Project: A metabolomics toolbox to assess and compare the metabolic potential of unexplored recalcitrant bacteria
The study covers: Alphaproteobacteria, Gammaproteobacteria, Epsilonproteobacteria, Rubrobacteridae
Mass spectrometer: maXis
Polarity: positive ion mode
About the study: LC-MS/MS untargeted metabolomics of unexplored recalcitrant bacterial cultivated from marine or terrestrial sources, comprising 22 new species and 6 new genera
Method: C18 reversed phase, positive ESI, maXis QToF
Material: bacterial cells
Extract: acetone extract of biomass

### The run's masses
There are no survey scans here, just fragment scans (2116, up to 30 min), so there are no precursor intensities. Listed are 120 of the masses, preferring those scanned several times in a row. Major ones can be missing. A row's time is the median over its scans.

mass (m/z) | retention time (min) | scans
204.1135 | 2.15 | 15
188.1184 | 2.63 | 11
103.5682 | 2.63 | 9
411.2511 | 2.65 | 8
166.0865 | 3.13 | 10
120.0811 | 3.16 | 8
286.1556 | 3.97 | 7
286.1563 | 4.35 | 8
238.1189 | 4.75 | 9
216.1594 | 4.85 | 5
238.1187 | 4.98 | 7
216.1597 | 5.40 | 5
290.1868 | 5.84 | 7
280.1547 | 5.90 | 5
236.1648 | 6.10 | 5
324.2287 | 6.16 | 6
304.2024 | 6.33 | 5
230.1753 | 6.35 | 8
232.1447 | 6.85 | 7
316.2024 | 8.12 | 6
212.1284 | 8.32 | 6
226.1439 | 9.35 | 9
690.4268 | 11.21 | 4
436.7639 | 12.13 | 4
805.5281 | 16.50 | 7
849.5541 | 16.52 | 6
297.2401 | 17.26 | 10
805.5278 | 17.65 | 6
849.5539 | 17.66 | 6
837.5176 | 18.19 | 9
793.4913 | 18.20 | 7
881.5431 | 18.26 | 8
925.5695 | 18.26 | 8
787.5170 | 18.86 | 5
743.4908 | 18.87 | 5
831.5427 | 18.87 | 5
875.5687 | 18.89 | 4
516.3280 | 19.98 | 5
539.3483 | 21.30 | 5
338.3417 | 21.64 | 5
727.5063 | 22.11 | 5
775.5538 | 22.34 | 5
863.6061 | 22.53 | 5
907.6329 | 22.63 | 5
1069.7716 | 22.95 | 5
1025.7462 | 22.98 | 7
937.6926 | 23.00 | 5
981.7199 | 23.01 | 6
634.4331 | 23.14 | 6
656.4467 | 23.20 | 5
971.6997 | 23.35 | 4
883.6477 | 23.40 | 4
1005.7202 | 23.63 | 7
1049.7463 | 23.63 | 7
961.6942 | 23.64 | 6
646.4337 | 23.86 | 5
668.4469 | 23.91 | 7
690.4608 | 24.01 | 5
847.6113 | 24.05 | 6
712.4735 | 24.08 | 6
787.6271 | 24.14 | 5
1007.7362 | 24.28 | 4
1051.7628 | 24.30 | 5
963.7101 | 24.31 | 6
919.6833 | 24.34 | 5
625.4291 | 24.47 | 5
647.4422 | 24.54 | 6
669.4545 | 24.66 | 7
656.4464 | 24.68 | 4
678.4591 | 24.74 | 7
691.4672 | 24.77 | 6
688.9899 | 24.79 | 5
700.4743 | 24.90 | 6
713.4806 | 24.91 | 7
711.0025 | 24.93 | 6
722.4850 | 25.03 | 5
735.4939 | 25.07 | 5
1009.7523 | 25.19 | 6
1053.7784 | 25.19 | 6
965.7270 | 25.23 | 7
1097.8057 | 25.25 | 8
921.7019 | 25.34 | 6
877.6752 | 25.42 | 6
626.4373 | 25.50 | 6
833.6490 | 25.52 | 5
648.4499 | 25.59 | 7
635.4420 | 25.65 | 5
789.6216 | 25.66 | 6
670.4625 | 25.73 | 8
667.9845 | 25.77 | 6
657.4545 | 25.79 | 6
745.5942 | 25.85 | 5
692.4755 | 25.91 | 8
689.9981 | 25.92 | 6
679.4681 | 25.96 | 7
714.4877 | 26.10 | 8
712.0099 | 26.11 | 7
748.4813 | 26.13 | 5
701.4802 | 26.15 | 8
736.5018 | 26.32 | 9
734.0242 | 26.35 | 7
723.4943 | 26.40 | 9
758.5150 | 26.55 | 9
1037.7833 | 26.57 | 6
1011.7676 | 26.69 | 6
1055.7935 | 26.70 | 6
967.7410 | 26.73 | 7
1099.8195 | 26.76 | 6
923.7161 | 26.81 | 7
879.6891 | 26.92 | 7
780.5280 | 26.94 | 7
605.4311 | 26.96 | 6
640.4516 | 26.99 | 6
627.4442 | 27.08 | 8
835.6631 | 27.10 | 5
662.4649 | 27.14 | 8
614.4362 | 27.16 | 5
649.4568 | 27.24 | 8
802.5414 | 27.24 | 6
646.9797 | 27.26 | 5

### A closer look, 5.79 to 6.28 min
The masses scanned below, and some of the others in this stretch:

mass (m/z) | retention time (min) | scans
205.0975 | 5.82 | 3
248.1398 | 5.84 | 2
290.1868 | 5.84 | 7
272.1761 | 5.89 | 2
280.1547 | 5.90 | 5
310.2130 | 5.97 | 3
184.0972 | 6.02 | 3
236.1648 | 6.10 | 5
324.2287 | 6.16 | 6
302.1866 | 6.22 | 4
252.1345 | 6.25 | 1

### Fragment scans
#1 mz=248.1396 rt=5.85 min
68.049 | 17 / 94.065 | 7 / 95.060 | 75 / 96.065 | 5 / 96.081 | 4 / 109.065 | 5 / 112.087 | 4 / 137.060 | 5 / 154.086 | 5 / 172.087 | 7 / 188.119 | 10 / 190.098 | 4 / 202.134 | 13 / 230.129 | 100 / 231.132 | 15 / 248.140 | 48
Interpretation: Ion formula C13H18N3O2+; adduct and structure open.
Peak assignments:
- 248.140 C13H18N3O2+ precursor
- 230.129 C13H16N3O+ (loss of H2O)
- 202.134 C12H16N3+ (loss of CH2O2)
- 188.119 C11H14N3+ (loss of C2H4O2)
- 172.087 C10H10N3+ (loss of C3H8O2)
- 154.086 C8H12NO2+ (loss of C5H6N2)
- 137.060 C8H9O2+
- 109.065 C7H9O+
- 95.060 C5H7N2+
- 94.065 C6H8N+
- 68.049 C4H6N+

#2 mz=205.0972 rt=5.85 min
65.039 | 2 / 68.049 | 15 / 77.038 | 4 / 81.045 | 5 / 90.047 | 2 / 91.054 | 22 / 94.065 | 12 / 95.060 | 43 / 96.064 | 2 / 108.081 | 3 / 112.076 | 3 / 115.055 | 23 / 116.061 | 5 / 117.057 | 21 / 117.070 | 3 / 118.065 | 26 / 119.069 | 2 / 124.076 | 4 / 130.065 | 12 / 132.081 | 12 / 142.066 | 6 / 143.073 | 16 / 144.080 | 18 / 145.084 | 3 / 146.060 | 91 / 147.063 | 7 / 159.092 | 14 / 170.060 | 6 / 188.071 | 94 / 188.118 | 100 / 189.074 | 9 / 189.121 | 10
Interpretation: [M+H]+ of C11H12N2O2, probably Tryptophan, NC(Cc1c[nH]c2ccccc12)C(=O)O.
Peak assignments:
- 188.071 C11H10NO2+ (loss of NH3)
- 170.060 C11H8NO+ (loss of H2O + NH3)
- 159.092 C10H11N2+ tryptophan immonium
- 146.060 C9H8NO+ (loss of C2H5NO)
- 144.080 C10H10N+ (loss of CH3NO2)
- 143.073 C10H9N+•
- 142.066 C10H8N+ (loss of CH5NO2)
- 132.081 C9H10N+ (*Cc1c[nH]c2ccccc12)
- 130.065 C9H8N+ indolylmethyl (quinolinium)
- 118.065 C8H8N+ (*c1c[nH]c2ccccc12)
- 117.057 C8H7N+•
- 115.055 C9H7+ (loss of C2H6N2O2)
- 95.060 C5H7N2+
- 94.065 C6H8N+
- 91.054 C7H7+
- 81.045 C4H5N2+
- 68.049 C4H6N+
Possible structures for C11H12N2O2 [M+H]+ (probability):
- Tryptophan, NC(Cc1c[nH]c2ccccc12)C(=O)O 0.80
- 2-amino-3-(1H-indol-7-yl)propanoic acid, NC(Cc1cccc2cc[nH]c12)C(=O)O 0.04
- none of these 0.16

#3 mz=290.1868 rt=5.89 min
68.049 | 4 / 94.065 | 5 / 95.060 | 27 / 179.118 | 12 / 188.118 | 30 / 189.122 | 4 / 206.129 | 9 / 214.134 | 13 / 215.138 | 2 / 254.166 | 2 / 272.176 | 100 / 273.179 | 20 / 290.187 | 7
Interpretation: C16H24N3O2+; most likely C16H23N3O2 as [M+H]+. No structure assigned.
Peak assignments:
- 290.187 C16H24N3O2+ precursor
- 272.176 C16H22N3O+ (loss of H2O)
- 214.134 C13H16N3+ (loss of C3H8O2)
- 206.129 C11H16N3O+ (loss of C5H8O)
- 188.118 C11H14N3+
- 179.118 C10H15N2O+
- 95.060 C5H7N2+
- 94.065 C6H8N+
- 68.049 C4H6N+

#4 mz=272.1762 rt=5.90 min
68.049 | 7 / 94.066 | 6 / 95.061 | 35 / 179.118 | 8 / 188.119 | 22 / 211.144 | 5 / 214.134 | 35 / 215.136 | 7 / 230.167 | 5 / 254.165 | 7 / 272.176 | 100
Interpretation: Elutes with scan 3, and together they fit one molecule, C16H23N3O2, as [M+H]+ there and [M+H-H2O]+ here. So this ion is probably C16H22N3O+.
Peak assignments:
- 272.176 C16H22N3O+ precursor
- 254.165 C16H20N3+ (loss of H2O)
- 214.134 C13H16N3+ (loss of C3H6O)
- 188.119 C11H14N3+ (loss of C5H8O)
- 179.118 C10H15N2O+ (loss of C6H7N)
- 95.061 C5H7N2+
- 94.066 C6H8N+
- 68.049 C4H6N+

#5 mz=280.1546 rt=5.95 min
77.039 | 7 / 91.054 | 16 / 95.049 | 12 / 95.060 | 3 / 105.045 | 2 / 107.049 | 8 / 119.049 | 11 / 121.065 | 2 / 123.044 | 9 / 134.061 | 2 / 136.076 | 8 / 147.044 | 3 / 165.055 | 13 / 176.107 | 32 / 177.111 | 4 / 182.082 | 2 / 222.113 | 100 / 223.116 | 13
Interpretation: Ion formula C15H22NO4+; adduct and structure open. Likely class: Carboxylic acids and derivatives.
Peak assignments:
- 222.113 C12H16NO3+ (loss of C3H6O)
- 176.107 C11H14NO+
- 165.055 C9H9O3+
- 136.076 C8H10NO+
- 123.044 C7H7O2+
- 119.049 C8H7O+
- 107.049 C7H7O+
- 95.049 C6H7O+
- 91.054 C7H7+
- 77.039 C6H5+

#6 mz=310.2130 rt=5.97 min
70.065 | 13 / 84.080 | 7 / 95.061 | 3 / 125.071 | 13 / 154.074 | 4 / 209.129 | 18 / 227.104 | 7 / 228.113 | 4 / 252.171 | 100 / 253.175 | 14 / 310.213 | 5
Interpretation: C16H28N3O3+ fits the precursor's mass; [M+H]+ of C16H27N3O3. Structure not assigned.
Peak assignments:
- 310.213 C16H28N3O3+ precursor
- 252.171 C13H22N3O2+ (loss of C3H6O)
- 209.129 C11H17N2O2+
- 125.071 C6H9N2O+
- 84.080 C5H10N+
- 70.065 C4H8N+

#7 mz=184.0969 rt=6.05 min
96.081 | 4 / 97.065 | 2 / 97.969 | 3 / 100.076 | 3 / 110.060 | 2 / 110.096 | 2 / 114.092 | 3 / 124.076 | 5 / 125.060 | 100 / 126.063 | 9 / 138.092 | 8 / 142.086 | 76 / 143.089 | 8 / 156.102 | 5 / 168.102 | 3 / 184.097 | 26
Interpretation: C9H14NO3+; most likely C9H13NO3 as [M+H]+. No structure assigned.
Peak assignments:
- 184.097 C9H14NO3+ precursor
- 156.102 C8H14NO2+ (loss of CO)
- 142.086 C7H12NO2+ (loss of C2H2O)
- 138.092 C8H12NO+ (loss of CH2O2)
- 125.060 C7H9O2+ (loss of C2H5NO)
- 124.076 C7H10NO+ (loss of C2H4O2)
- 96.081 C6H10N+ (loss of C3H4O3)

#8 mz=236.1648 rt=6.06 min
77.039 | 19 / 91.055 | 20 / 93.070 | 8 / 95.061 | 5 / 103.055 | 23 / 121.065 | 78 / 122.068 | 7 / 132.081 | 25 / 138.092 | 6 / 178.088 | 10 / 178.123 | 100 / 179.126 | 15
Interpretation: C14H22NO2+; most likely C14H21NO2 as [M+H]+. No structure assigned.
Peak assignments:
- 178.123 C11H16NO+ (loss of C3H6O)
- 138.092 C8H12NO+ (loss of C6H10O)
- 132.081 C9H10N+
- 121.065 C8H9O+
- 103.055 C8H7+
- 93.070 C7H9+
- 91.055 C7H7+
- 77.039 C6H5+

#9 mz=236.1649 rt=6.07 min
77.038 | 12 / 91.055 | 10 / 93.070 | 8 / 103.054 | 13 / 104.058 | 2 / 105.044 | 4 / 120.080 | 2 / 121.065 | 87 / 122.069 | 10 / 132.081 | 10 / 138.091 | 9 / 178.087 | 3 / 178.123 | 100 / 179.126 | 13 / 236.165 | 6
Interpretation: C14H22NO2+; most likely C14H21NO2 as [M+H]+. No structure assigned.
Peak assignments:
- 236.165 C14H22NO2+ precursor
- 178.123 C11H16NO+ (loss of C3H6O)
- 138.091 C8H12NO+ (loss of C6H10O)
- 132.081 C9H10N+
- 121.065 C8H9O+
- 103.054 C8H7+
- 93.070 C7H9+
- 91.055 C7H7+
- 77.038 C6H5+

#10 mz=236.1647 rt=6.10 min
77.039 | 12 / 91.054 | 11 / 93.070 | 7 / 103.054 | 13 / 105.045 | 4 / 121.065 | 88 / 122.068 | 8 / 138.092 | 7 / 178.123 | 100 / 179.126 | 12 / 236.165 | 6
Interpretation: C14H22NO2+; most likely C14H21NO2 as [M+H]+. No structure assigned.
Peak assignments:
- 236.165 C14H22NO2+ precursor
- 178.123 C11H16NO+ (loss of C3H6O)
- 138.092 C8H12NO+ (loss of C6H10O)
- 121.065 C8H9O+
- 103.054 C8H7+
- 93.070 C7H9+
- 91.054 C7H7+
- 77.039 C6H5+

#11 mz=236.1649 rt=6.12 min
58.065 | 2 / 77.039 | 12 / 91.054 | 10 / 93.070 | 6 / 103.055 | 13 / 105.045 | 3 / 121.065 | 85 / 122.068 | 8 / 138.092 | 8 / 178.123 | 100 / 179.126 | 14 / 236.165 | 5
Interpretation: C14H22NO2+; most likely C14H21NO2 as [M+H]+. No structure assigned.
Peak assignments:
- 236.165 C14H22NO2+ precursor
- 178.123 C11H16NO+ (loss of C3H6O)
- 138.092 C8H12NO+ (loss of C6H10O)
- 121.065 C8H9O+
- 103.055 C8H7+
- 93.070 C7H9+
- 91.054 C7H7+
- 77.039 C6H5+

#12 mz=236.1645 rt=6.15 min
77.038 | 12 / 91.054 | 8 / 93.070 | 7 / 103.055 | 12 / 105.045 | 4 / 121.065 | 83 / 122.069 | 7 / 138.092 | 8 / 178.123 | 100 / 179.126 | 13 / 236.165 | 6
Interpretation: C14H22NO2+; most likely C14H21NO2 as [M+H]+. No structure assigned.
Peak assignments:
- 236.165 C14H22NO2+ precursor
- 178.123 C11H16NO+ (loss of C3H6O)
- 138.092 C8H12NO+ (loss of C6H10O)
- 121.065 C8H9O+
- 103.055 C8H7+
- 93.070 C7H9+
- 91.054 C7H7+
- 77.038 C6H5+

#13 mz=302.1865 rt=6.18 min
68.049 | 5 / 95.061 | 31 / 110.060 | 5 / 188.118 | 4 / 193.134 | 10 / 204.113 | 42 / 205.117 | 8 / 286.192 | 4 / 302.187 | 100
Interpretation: C17H24N3O2+; most likely C17H23N3O2 as [M+H]+. No structure assigned.
Peak assignments:
- 302.187 C17H24N3O2+ precursor
- 204.113 C11H14N3O+ (loss of C6H10O)
- 193.134 C11H17N2O+
- 188.118 C11H14N3+
- 110.060 C6H8NO+
- 95.061 C5H7N2+
- 68.049 C4H6N+

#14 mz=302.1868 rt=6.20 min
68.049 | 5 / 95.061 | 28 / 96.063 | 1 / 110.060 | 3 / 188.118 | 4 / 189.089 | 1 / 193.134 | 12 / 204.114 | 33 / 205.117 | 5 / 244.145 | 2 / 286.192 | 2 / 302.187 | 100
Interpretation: C17H24N3O2+; most likely C17H23N3O2 as [M+H]+. No structure assigned.
Peak assignments:
- 302.187 C17H24N3O2+ precursor
- 244.145 C14H18N3O+ (loss of C3H6O)
- 204.114 C11H14N3O+ (loss of C6H10O)
- 193.134 C11H17N2O+
- 188.118 C11H14N3+
- 110.060 C6H8NO+
- 95.061 C5H7N2+
- 68.049 C4H6N+

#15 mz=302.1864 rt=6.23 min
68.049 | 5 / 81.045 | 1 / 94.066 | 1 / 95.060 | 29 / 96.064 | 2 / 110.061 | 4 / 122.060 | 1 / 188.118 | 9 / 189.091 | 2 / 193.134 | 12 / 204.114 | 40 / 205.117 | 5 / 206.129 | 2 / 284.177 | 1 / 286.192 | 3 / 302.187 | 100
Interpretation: C17H24N3O2+; most likely C17H23N3O2 as [M+H]+. No structure assigned.
Peak assignments:
- 302.187 C17H24N3O2+ precursor
- 206.129 C11H16N3O+ (loss of C6H8O)
- 204.114 C11H14N3O+ (loss of C6H10O)
- 193.134 C11H17N2O+
- 189.091 C12H13O2+
- 188.118 C11H14N3+
- 110.061 C6H8NO+
- 95.060 C5H7N2+
- 68.049 C4H6N+

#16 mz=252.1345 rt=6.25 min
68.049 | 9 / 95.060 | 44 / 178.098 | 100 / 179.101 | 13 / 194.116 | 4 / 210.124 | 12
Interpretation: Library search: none. Tentative formulas, best first: C12H18N3O3+, score 0.85. If right, neutral C12H17N3O3, [M+H]+. If C12H18N3O3+: peaks explained: 210.124 C10H16N3O2+, 178.098 C9H12N3O+, 95.060 C5H7N2+, 68.049 C4H6N+. Mass differences fit C2H2O to 210.124.

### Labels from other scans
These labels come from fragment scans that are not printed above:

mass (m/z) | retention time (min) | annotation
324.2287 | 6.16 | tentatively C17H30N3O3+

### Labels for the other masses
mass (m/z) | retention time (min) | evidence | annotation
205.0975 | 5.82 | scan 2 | likely Tryptophan, C11H12N2O2 [M+H]+
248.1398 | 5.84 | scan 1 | C13H18N3O2+
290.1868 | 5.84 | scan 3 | probably C16H23N3O2 [M+H]+
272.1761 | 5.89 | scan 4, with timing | probably [M+H-H2O]+ of the molecule that gives 290.1868 (C16H23N3O2)
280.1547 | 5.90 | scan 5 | C15H22NO4+
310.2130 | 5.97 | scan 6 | probably C16H27N3O3 [M+H]+
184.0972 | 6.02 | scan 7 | probably C9H13NO3 [M+H]+
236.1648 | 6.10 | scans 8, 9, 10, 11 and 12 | probably C14H21NO2 [M+H]+
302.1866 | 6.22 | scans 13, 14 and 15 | probably C17H23N3O2 [M+H]+
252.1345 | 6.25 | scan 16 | unknown

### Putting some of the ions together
- At 5.84 min, 2 masses probably come from one molecule, C16H23N3O2: 290.1868 [M+H]+ and 272.1761 [M+H-H2O]+.